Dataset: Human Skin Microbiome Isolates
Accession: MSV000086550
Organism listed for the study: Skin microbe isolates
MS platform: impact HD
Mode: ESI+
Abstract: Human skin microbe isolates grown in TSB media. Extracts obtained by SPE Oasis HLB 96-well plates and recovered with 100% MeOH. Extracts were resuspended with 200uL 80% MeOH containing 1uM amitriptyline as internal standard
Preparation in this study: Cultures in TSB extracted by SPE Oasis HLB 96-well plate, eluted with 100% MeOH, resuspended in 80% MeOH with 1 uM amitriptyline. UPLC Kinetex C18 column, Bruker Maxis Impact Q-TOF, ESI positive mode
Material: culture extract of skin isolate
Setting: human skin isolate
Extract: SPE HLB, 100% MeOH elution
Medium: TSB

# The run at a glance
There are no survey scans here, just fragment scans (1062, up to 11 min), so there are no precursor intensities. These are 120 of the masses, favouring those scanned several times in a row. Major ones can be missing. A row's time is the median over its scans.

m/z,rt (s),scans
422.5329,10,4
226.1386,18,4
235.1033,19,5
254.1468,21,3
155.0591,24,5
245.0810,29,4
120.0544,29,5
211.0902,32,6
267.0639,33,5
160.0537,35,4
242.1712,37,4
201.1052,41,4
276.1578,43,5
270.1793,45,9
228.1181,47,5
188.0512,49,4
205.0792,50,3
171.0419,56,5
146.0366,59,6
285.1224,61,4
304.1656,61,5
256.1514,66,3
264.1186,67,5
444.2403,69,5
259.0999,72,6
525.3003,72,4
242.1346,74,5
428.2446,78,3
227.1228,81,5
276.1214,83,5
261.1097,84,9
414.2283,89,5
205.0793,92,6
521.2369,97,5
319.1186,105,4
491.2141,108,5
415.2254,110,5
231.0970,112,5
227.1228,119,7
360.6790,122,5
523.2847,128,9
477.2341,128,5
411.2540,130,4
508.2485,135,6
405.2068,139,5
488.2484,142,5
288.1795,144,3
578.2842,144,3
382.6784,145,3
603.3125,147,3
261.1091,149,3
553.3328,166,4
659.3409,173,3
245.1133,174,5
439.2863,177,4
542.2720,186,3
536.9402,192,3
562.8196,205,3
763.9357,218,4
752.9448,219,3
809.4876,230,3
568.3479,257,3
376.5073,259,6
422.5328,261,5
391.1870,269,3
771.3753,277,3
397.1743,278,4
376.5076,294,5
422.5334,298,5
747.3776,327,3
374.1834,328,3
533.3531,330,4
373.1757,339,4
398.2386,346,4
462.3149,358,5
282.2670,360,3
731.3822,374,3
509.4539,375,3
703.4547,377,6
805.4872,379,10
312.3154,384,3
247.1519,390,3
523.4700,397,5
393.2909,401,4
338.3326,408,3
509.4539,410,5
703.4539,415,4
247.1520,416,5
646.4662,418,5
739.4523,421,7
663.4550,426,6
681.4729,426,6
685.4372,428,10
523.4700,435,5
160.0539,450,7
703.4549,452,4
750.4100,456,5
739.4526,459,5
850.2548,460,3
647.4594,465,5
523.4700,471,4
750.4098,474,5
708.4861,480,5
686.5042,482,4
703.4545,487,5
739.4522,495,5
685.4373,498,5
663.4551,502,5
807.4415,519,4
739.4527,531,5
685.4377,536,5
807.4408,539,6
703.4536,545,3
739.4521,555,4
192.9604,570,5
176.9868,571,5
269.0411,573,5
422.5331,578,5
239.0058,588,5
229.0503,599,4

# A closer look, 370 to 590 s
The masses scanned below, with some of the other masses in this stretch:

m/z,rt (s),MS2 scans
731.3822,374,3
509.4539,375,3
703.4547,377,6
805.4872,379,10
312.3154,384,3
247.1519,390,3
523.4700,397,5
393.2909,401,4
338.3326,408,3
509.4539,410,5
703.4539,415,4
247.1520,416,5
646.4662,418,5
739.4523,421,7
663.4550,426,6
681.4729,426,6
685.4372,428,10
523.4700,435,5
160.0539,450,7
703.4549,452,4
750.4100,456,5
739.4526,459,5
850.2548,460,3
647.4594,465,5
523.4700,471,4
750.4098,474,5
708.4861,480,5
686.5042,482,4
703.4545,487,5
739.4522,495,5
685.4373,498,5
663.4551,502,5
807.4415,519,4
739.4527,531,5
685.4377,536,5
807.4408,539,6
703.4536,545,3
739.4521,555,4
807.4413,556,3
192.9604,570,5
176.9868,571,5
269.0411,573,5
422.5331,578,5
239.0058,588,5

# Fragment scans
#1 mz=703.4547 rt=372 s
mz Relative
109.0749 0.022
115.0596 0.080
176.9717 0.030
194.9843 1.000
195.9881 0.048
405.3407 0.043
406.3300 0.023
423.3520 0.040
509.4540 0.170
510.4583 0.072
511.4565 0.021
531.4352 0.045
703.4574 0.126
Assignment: Best ion formula, uncertain: C35H69NaO10P+.
Peak assignments:
- 703.4574 = precursor
- 509.4540 = C30H62NaO4+

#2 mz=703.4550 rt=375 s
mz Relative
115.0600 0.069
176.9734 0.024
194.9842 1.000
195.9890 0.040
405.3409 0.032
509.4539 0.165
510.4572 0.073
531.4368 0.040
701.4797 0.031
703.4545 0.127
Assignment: Best ion formula, uncertain: C35H69NaO10P+.
Peak assignments:
- 703.4545 = precursor
- 531.4368 = C32H60NaO4+
- 509.4539 = C30H62NaO4+

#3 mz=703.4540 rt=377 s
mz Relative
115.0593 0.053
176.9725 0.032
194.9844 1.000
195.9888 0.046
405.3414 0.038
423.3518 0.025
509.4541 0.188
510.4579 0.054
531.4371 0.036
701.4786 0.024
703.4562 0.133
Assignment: Best ion formula, uncertain: C35H69NaO10P+.
Peak assignments:
- 703.4562 = precursor
- 509.4541 = C30H62NaO4+

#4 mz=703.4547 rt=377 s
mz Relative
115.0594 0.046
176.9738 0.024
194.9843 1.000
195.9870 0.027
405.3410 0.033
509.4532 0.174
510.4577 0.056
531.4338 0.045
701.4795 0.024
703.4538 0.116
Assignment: Best ion formula, uncertain: C35H69NaO10P+.
Peak assignments:
- 703.4538 = precursor
- 509.4532 = C30H62NaO4+

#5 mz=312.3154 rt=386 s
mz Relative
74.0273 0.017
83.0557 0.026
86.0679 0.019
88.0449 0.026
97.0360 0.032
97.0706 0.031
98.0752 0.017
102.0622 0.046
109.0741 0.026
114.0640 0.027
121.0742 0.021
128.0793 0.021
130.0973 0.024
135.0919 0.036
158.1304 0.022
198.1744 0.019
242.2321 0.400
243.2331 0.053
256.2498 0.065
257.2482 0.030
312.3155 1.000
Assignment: Not annotated.

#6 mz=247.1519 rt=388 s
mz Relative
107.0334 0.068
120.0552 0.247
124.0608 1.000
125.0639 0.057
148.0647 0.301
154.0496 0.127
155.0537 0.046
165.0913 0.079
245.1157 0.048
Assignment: Small ions: 107.0334 C3H7O4+.

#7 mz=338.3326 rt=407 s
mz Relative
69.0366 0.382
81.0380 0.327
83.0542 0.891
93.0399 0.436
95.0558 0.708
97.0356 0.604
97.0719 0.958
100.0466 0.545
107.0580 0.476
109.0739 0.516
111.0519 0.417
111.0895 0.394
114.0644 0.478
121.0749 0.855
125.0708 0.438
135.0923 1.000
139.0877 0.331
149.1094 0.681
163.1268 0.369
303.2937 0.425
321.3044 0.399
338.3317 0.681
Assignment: Losses from the precursor: NH3 to 321.3044, H2O + NH3 to 303.2937. Small ions: 125.0708 C6H9N2O+.

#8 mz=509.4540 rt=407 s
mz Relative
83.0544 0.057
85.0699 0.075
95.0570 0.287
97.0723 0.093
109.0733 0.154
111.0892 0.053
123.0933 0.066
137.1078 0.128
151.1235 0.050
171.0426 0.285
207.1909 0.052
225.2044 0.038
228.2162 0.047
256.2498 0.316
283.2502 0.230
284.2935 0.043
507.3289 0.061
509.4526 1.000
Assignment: Small ions: 151.1235 C9H15N2+, 137.1078 C8H13N2+.

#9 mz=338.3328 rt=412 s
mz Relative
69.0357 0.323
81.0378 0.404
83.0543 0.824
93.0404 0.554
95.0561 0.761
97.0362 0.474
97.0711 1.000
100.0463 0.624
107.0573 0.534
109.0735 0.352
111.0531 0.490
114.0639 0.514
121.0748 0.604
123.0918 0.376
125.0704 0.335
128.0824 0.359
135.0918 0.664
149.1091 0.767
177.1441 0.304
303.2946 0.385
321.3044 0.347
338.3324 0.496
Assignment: Losses from the precursor: NH3 to 321.3044, H2O + NH3 to 303.2946. Small ions: 135.0918 C8H11N2+, 123.0918 C7H11N2+.

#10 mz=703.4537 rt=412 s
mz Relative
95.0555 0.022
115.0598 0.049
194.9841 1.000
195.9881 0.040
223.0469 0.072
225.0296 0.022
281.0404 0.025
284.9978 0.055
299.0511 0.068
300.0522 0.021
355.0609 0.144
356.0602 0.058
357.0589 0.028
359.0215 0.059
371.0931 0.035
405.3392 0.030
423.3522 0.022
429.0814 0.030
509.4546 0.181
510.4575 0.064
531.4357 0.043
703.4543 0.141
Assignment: Best ion formula, uncertain: C35H69NaO10P+.
Peak assignments:
- 703.4543 = precursor
- 509.4546 = C30H62NaO4+
- 299.0511 = C7H17NaO9P+
- 284.9978 = C5H11NaO10P+

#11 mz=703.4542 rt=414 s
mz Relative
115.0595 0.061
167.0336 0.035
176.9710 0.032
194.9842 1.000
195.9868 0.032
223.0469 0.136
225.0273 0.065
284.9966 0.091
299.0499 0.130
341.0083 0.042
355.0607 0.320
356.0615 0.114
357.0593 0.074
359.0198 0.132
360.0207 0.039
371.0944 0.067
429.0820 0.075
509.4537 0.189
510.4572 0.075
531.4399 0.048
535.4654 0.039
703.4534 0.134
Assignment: Best ion formula, uncertain: C35H69NaO10P+.
Peak assignments:
- 703.4534 = precursor
- 509.4537 = C30H62NaO4+

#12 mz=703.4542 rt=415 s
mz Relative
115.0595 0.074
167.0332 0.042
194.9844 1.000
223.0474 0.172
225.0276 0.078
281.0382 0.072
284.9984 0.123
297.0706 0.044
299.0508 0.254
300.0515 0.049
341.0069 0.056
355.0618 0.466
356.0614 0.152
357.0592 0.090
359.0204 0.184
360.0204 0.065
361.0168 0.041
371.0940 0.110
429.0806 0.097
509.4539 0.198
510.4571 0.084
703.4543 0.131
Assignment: Best ion formula, uncertain: C35H69NaO10P+.
Peak assignments:
- 703.4543 = precursor
- 509.4539 = C30H62NaO4+
- 299.0508 = C7H17NaO9P+
- 284.9984 = C5H11NaO10P+
- 167.0332 = C8H7O4+

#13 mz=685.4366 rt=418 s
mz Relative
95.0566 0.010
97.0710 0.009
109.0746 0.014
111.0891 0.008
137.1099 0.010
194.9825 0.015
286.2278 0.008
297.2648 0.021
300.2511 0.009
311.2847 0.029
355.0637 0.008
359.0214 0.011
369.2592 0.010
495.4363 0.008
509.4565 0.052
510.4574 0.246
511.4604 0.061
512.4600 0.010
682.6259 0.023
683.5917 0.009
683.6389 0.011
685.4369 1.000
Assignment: Composition C42H63NaO4P+; not identified further. This ion alone may not settle the call.

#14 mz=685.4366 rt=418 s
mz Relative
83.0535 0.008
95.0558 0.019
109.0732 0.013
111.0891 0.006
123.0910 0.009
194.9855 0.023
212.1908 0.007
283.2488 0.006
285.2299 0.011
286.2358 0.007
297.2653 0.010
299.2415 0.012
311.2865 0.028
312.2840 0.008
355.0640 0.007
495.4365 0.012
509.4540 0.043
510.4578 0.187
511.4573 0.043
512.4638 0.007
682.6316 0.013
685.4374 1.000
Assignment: Composition C42H63NaO4P+; not identified further. This ion alone may not settle the call.

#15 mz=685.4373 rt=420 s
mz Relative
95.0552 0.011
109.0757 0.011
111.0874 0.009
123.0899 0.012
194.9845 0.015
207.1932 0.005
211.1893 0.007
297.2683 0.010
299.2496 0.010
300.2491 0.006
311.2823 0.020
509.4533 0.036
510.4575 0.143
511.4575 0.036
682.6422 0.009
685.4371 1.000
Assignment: Composition C42H63NaO4P+; not identified further. This ion alone may not settle the call.

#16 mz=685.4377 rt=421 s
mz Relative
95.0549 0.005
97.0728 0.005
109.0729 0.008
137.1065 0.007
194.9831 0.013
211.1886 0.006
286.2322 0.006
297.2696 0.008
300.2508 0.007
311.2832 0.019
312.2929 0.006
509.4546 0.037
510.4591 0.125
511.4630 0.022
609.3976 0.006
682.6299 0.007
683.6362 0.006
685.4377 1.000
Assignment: Best ion formula, uncertain: C37H67O7P2+. This scan alone may not settle the call.

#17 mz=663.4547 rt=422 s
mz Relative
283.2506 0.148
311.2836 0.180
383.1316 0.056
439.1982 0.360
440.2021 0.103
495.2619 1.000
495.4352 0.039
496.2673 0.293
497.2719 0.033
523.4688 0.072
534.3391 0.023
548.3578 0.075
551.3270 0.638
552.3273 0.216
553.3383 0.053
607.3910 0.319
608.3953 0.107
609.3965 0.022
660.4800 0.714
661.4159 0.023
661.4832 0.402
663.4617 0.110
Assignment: Composition C42H64O4P+; not identified further. This scan alone may not settle the call.

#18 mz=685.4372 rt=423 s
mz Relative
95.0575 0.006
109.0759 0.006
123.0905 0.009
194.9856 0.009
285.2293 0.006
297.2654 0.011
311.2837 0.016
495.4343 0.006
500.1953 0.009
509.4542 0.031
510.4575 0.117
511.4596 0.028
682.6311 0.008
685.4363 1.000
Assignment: Best ion formula, uncertain: C37H67O7P2+. This scan alone may not settle the call.

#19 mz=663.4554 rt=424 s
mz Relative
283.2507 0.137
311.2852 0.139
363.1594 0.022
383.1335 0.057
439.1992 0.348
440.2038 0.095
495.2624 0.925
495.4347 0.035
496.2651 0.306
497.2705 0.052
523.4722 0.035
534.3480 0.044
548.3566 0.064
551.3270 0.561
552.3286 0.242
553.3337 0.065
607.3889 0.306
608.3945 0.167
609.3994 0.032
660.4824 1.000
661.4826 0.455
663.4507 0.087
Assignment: Likely formula C42H63O4P ([M+H]+, ion C42H64O4P+).

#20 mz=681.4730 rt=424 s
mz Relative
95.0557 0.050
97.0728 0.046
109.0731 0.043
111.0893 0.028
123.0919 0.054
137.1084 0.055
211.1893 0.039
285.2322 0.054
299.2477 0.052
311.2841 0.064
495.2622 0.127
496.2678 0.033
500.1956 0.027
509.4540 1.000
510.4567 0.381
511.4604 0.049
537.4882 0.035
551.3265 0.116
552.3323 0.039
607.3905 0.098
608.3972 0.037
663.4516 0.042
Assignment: Composition C35H70O10P+; not identified further.

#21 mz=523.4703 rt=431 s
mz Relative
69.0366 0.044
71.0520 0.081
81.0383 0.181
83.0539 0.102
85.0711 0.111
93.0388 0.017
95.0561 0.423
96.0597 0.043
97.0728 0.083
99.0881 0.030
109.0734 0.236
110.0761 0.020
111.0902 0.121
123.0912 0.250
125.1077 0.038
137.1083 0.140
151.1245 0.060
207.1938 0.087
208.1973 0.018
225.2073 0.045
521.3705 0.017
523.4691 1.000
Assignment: Small ions: 125.1077 C7H13N2+, 123.0912 C7H11N2+.

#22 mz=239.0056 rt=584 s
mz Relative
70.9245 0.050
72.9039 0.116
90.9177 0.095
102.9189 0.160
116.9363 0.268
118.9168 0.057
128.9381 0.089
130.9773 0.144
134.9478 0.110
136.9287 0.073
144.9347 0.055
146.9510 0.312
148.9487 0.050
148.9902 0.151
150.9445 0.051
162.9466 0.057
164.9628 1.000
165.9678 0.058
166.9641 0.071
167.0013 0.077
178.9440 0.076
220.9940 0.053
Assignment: Reads as inorganic or metal-containing ion.

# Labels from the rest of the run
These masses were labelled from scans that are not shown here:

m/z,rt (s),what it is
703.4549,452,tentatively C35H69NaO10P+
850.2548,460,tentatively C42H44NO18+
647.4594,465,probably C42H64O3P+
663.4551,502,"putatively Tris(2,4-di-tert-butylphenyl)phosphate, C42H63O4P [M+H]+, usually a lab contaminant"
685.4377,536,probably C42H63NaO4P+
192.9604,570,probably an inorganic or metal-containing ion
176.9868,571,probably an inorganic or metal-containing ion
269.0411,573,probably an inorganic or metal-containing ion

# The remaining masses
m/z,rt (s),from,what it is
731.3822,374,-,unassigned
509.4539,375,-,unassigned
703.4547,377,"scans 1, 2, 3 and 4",tentatively C35H69NaO10P+
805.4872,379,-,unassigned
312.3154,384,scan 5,unassigned
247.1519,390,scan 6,unassigned
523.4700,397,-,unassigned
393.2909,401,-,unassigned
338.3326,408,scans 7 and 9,unassigned
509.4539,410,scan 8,unassigned
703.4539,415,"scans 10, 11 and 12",tentatively C35H69NaO10P+
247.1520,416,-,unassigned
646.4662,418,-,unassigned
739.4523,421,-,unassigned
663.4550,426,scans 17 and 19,probably C42H63O4P [M+H]+
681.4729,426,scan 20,probably C35H70O10P+
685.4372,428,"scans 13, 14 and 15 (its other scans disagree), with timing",probably [M+Na]+ of the molecule that gives 663.4550 (C42H63O4P)
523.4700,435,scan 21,unassigned
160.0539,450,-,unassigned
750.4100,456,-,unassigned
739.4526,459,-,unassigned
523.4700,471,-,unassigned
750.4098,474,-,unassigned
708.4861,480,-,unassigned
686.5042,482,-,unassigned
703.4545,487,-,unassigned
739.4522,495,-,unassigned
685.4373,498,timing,"probably [M+Na]+ of the molecule that gives 663.4551 (putatively Tris(2,4-di-tert-butylphenyl)phosphate), usually a lab contaminant"
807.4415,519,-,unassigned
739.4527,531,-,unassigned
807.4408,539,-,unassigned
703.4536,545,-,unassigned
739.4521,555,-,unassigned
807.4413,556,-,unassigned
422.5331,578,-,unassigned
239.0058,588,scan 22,probably an inorganic or metal-containing ion

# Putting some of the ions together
- At 426 s, 2 masses probably come from one molecule, C42H63O4P: 663.4550 [M+H]+ and 685.4372 [M+Na]+.
- At 502 s, 2 masses probably come from one molecule, putatively Tris(2,4-di-tert-butylphenyl)phosphate (C42H63O4P), usually a lab contaminant: 663.4551 [M+H]+ and 685.4373 [M+Na]+.